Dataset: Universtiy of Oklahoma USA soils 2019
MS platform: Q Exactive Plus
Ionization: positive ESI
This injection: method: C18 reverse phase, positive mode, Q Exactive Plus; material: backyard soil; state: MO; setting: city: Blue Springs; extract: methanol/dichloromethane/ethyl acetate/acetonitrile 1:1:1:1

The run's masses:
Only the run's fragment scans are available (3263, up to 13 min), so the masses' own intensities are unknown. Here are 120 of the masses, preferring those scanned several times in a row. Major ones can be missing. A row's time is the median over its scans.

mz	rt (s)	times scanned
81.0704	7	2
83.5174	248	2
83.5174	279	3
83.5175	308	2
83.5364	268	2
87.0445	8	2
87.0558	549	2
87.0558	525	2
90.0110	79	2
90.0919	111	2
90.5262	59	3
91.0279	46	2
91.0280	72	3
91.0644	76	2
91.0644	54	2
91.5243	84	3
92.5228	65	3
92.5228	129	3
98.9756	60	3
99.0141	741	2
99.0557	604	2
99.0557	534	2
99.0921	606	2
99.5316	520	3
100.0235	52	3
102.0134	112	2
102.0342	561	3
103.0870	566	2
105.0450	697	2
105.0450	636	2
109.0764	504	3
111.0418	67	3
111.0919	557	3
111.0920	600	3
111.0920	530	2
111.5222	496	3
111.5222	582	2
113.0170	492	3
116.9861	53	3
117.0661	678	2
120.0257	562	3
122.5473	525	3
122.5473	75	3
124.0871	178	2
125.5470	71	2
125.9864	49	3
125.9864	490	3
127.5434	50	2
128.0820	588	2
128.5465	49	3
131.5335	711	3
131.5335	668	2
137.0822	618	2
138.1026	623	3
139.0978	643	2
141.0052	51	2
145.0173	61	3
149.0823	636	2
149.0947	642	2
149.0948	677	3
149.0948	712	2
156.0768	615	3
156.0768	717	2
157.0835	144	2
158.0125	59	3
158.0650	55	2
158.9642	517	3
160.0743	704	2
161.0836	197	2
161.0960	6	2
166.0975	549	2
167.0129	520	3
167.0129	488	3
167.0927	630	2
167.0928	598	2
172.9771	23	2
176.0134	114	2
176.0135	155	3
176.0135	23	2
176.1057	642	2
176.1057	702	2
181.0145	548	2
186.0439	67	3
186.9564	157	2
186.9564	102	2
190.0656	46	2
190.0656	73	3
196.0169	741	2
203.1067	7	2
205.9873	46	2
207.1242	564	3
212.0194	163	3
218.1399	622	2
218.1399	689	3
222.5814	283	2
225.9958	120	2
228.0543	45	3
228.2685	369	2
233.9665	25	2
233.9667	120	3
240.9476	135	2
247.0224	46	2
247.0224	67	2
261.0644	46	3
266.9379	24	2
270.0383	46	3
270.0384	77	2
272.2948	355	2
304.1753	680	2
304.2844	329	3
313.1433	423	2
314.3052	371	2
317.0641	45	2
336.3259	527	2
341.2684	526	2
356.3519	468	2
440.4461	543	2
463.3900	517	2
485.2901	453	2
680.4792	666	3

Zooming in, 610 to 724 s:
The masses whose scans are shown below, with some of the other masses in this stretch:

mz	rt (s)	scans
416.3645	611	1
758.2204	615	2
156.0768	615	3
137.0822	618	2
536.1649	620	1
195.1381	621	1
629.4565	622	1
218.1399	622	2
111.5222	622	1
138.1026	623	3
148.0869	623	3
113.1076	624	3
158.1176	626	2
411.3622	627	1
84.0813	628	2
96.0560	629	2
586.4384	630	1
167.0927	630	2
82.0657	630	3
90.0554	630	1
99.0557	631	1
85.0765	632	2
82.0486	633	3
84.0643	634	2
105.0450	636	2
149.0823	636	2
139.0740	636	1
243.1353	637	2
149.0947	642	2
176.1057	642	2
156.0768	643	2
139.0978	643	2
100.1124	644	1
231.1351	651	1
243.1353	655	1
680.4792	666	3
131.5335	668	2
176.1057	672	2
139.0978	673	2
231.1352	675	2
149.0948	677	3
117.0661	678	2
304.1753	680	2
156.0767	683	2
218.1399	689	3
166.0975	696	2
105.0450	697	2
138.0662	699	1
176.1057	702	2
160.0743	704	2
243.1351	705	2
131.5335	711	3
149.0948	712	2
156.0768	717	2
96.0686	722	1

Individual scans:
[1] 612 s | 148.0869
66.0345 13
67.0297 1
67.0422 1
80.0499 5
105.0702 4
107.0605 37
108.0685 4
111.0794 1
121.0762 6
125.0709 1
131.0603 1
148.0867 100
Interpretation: The ion is C8H10N3+.
Assigned peaks:
  148.0867: C8H10N3+ (precursor)
  121.0762: C7H9N2+
  108.0685: C6H8N2+•
  107.0605: C6H7N2+
  80.0499: C5H6N+
  66.0345: C4H4N+

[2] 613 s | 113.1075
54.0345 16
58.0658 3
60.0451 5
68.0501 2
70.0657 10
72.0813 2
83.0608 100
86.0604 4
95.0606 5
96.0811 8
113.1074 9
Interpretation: C6H13N2+; most likely C6H12N2 as [M+H]+. No structure assigned.
Assigned peaks:
  113.1074: C6H13N2+ (precursor)
  96.0811: C6H10N+
  83.0608: C4H7N2+
  70.0657: C4H8N+
  54.0345: C3H4N+

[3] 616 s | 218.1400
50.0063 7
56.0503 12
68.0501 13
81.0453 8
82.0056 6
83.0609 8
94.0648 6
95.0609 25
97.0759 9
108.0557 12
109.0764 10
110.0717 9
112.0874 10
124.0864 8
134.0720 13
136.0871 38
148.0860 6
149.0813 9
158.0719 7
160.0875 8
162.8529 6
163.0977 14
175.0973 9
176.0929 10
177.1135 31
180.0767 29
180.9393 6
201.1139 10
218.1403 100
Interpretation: The ion is C11H16N5+.
Assigned peaks:
  218.1403: C11H16N5+ (precursor)
  201.1139: C11H13N4+
  176.0929: C8H10N5+
  175.0973: C9H11N4+
  163.0977: C8H11N4+
  160.0875: C9H10N3+
  158.0719: C9H8N3+
  136.0871: C7H10N3+
  134.0720: C7H8N3+
  124.0864: C6H10N3+
  112.0874: C5H10N3+
  110.0717: C5H8N3+
  109.0764: C6H9N2+
  108.0557: C5H6N3+
  97.0759: C5H9N2+
  95.0609: C5H7N2+
  94.0648: C6H8N+
  83.0609: C4H7N2+
  81.0453: C4H5N2+
  68.0501: C4H6N+
  56.0503: C3H6N+

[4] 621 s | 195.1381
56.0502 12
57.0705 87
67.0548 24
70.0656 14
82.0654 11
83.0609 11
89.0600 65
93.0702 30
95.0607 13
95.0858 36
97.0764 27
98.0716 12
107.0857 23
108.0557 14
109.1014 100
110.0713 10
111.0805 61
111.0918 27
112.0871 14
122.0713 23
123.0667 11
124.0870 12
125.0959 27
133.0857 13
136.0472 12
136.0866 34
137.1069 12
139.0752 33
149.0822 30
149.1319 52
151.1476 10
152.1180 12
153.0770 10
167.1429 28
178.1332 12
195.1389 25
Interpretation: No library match. Formula: undetermined. Mass differences fit CO to 167.1429, CH2O2 to 149.1319, C4H8 to 139.0752. Fragments with one fitting formula: 152.1180 C8H14N3+, 136.0866 C7H10N3+, 124.0870 C6H10N3+, 122.0713 C6H8N3+, 111.0805 C7H11O+, 109.1014 C8H13+, 107.0857 C8H11+, 95.0858 C7H11+, 93.0702 C7H9+, 89.0600 C4H9O2+, 67.0548 C5H7+, 57.0705 C4H9+.

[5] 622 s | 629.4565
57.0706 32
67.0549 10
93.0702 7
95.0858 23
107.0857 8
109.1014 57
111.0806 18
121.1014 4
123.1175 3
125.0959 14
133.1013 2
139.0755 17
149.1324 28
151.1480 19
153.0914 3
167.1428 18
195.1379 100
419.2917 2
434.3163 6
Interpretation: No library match. Tentative formulas, best first: C42H61O4+ 0.73. Top candidate: [M+H]+ of C42H60O4. Assuming C42H61O4+: peaks explained: 195.1379 C12H19O2+, 167.1428 C11H19O+, 151.1480 C11H19+, 149.1324 C11H17+, 139.0755 C8H11O2+, 125.0959 C8H13O+, 111.0806 C7H11O+, 109.1014 C8H13+, 107.0857 C8H11+, 95.0858 C7H11+, 93.0702 C7H9+, 67.0549 C5H7+, 57.0706 C4H9+.

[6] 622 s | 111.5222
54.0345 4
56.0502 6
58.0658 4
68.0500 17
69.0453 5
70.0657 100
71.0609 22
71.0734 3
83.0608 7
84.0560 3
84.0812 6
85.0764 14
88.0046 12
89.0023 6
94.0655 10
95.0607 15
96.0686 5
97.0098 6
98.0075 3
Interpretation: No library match. Formula: undetermined.

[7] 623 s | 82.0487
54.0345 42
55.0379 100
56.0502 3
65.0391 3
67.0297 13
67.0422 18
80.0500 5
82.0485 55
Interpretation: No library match. Formula: undetermined. Mass differences fit HCN to 55.0379.

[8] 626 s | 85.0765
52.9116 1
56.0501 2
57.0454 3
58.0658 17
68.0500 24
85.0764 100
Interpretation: C4H9N2+; most likely C4H8N2 as [M+H]+. No structure assigned.
Assigned peaks:
  85.0764: C4H9N2+ (precursor)
  68.0500: C4H6N+
  58.0658: C3H8N+
  57.0454: C2H5N2+
  56.0501: C3H6N+
Structure candidates for C4H8N2 [M+H]+, most likely first:
  11% 4-aminobutanenitrile, N#CCCCN
  4% 2-methylpropane-1,3-diimine, CC(C=N)C=N
  85% none of these

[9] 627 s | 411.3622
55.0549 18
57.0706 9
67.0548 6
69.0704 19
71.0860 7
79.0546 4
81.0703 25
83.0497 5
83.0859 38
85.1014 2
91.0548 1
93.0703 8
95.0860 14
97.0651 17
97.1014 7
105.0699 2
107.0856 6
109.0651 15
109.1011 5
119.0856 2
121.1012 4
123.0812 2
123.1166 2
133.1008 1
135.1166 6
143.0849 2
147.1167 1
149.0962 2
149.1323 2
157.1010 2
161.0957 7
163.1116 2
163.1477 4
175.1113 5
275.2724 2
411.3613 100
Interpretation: [M+H]+ of C29H46O; best candidate, uncertain: Stigmasta-4,22-dien-3-one, CCC(C=CC(C)C1CCC2C3CCC4=CC(=O)CCC4(C)C3CCC12C)C(C)C.
Assigned peaks:
  411.3613: C29H47O+ (precursor)
  175.1113: C12H15O+
  163.1477: C12H19+
  163.1116: C11H15O+
  161.0957: C11H13O+
  157.1010: C12H13+
  149.1323: C11H17+
  149.0962: C10H13O+
  143.0849: C11H11+
  135.1166: C10H15+
  123.1166: C9H15+
  123.0812: C8H11O+
  121.1012: C9H13+
  119.0856: C9H11+
  109.1011: C8H13+
  109.0651: C7H9O+
  107.0856: C8H11+
  105.0699: C8H9+
  97.1014: C7H13+
  97.0651: C6H9O+
  95.0860: C7H11+
  93.0703: C7H9+
  85.1014: C6H13+
  83.0859: C6H11+
  83.0497: C5H7O+
  81.0703: C6H9+
  79.0546: C6H7+
  71.0860: C5H11+
  69.0704: C5H9+
  67.0548: C5H7+
  57.0706: C4H9+
  55.0549: C4H7+
Structure candidates for C29H46O [M+H]+, most likely first:
  55% Stigmasta-4,22-dien-3-one, CCC(C=CC(C)C1CCC2C3CCC4=CC(=O)CCC4(C)C3CCC12C)C(C)C
  45% none of these

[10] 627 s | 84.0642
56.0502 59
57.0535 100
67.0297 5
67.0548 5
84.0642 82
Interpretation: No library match. Formula: undetermined. Mass differences fit HCN to 57.0535.

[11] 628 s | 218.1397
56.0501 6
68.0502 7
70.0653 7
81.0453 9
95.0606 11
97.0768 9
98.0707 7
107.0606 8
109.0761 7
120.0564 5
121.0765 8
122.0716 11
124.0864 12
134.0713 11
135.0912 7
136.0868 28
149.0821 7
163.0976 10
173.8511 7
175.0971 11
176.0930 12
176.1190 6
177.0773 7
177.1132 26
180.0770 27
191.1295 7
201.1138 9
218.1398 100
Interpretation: Ion formula probably C11H16N5+. A better scan would help confirm this.
Assigned peaks:
  218.1398: C11H16N5+ (precursor)
  201.1138: C11H13N4+
  191.1295: C10H15N4+
  176.1190: C10H14N3+
  176.0930: C8H10N5+
  163.0976: C8H11N4+
  149.0821: C7H9N4+
  136.0868: C7H10N3+
  135.0912: C8H11N2+
  134.0713: C7H8N3+
  124.0864: C6H10N3+
  122.0716: C6H8N3+
  121.0765: C7H9N2+
  120.0564: C6H6N3+
  109.0761: C6H9N2+
  107.0606: C6H7N2+
  98.0707: C4H8N3+
  97.0768: C5H9N2+
  95.0606: C5H7N2+
  81.0453: C4H5N2+
  70.0653: C4H8N+
  68.0502: C4H6N+
  56.0501: C3H6N+

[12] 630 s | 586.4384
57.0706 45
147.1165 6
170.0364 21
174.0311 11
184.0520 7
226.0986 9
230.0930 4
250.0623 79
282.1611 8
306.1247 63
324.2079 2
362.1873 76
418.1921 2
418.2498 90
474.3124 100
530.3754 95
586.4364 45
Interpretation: C36H61NO3P+; most likely C36H60NO3P as [M+H]+. No structure assigned. Likely class: Benzene and substituted derivatives.
Assigned peaks:
  586.4364: C36H61NO3P+ (precursor)
  530.3754: C32H53NO3P+
  474.3124: C28H45NO3P+
  418.2498: C24H37NO3P+
  362.1873: C20H29NO3P+
  306.1247: C16H21NO3P+
  250.0623: C12H13NO3P+
  174.0311: C6H9NO3P+
  147.1165: C11H15+
  57.0706: C4H9+
Structure candidates for C36H60NO3P [M+H]+, most likely first:
  11% CCCCN(CCCC)P(=O)(Oc1ccc(C(C)(C)C)cc1C(C)(C)C)Oc1ccc(C(C)(C)C)cc1C(C)(C)C (in silico)
  3% CC(C)(C)c1cc(C(C)(C)C)c(OP(N)(=O)Oc2c(C(C)(C)C)cc(C(C)(C)C)cc2C(C)(C)C)c(C(C)(C)C)c1 (in silico)
  86% none of these

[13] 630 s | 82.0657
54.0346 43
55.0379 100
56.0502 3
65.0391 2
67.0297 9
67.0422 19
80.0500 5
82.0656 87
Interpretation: C5H8N+; most likely C5H7N as [M+H]+. No structure assigned.

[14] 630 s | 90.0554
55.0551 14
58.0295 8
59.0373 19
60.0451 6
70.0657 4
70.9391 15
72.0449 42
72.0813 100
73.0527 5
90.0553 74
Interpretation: Ion formula probably C3H8NO2+.

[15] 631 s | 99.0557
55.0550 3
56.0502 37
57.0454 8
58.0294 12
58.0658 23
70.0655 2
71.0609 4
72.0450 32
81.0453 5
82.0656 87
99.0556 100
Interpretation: C4H7N2O+; most likely C4H6N2O as [M+H]+. No structure assigned.

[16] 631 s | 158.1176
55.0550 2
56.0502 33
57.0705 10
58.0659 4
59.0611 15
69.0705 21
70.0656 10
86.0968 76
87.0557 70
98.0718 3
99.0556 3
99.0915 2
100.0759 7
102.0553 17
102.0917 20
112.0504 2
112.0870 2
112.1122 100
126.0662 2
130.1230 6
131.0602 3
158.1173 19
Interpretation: C8H16NO2+; most likely C8H15NO2 as [M+H]+. No structure assigned.
Assigned peaks:
  158.1173: C8H16NO2+ (precursor)
  130.1230: C7H16NO+
  112.1122: C7H14N+
  102.0917: C5H12NO+
  102.0553: C4H8NO2+
  100.0759: C5H10NO+
  86.0968: C5H12N+
  70.0656: C4H8N+
  69.0705: C5H9+
  57.0705: C4H9+
  56.0502: C3H6N+
Structure candidates for C8H15NO2 [M+H]+, most likely first:
  13% 2-(ethenylamino)-4-methylpentanoic acid, C=CNC(CC(C)C)C(=O)O
  4% 2-methyl-4-(2-methylpropyl)-1,3-oxazolidin-5-one, CC(C)CC1NC(C)OC1=O
  83% none of these

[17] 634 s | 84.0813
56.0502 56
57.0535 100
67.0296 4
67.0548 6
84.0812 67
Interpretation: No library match. Formula: undetermined. Mass differences fit C2H4 to 56.0502. Fragments with one fitting formula: 67.0548 C5H7+, 56.0502 C3H6N+.

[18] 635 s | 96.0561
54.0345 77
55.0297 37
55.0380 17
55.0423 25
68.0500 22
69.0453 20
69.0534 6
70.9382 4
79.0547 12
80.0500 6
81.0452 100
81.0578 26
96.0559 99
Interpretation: Ion formula probably C4H6N3+.

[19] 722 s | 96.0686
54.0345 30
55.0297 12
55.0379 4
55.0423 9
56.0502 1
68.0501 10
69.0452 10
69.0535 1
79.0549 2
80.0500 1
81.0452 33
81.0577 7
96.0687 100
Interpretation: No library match. Formula: undetermined. Fragments with one fitting formula: 81.0452 C4H5N2+, 69.0452 C3H5N2+, 68.0501 C4H6N+, 55.0297 C2H3N2+, 54.0345 C3H4N+.

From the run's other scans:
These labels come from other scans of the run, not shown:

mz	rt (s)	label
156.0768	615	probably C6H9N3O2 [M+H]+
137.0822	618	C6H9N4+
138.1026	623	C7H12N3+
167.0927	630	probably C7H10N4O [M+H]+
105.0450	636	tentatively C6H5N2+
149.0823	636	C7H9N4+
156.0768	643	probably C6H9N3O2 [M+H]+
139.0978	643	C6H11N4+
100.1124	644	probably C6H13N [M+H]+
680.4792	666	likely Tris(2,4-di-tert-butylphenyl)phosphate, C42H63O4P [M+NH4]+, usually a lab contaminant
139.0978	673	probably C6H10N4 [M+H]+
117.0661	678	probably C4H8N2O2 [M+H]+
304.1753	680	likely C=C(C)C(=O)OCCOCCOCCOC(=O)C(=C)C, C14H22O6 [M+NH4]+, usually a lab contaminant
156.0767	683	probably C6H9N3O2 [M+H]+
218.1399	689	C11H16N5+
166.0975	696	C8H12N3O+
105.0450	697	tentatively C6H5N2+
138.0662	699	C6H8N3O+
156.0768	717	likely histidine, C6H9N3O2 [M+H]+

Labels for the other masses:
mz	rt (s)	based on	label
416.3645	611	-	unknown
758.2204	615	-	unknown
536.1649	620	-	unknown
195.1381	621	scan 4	unknown
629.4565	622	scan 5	unknown
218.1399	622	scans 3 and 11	C11H16N5+
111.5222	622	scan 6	unknown
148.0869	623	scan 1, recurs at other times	C8H10N3+ (perhaps background, or a peak's tail)
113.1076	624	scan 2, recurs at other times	probably C6H12N2 [M+H]+ (perhaps background, or a peak's tail)
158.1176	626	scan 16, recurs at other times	probably C8H15NO2 [M+H]+ (perhaps background, or a peak's tail)
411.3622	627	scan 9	tentatively Stigmasta-4,22-dien-3-one, C29H46O [M+H]+
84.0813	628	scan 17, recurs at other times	unknown (perhaps background, or a peak's tail)
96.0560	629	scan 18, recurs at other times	tentatively C4H6N3+ (perhaps background, or a peak's tail)
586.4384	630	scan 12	probably C36H60NO3P [M+H]+
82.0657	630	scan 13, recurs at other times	probably C5H7N [M+H]+ (perhaps background, or a peak's tail)
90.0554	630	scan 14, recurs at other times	tentatively C3H8NO2+ (perhaps background, or a peak's tail)
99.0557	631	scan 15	probably C4H6N2O [M+H]+
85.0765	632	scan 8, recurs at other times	probably C4H8N2 [M+H]+ (perhaps background, or a peak's tail)
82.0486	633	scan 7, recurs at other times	unknown (perhaps background, or a peak's tail)
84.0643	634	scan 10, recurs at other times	unknown (perhaps background, or a peak's tail)
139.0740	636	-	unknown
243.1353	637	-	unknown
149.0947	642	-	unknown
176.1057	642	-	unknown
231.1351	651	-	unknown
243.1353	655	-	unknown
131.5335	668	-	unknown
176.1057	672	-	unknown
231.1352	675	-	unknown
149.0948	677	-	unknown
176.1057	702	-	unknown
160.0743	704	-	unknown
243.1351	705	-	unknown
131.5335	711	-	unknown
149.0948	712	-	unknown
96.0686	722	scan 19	unknown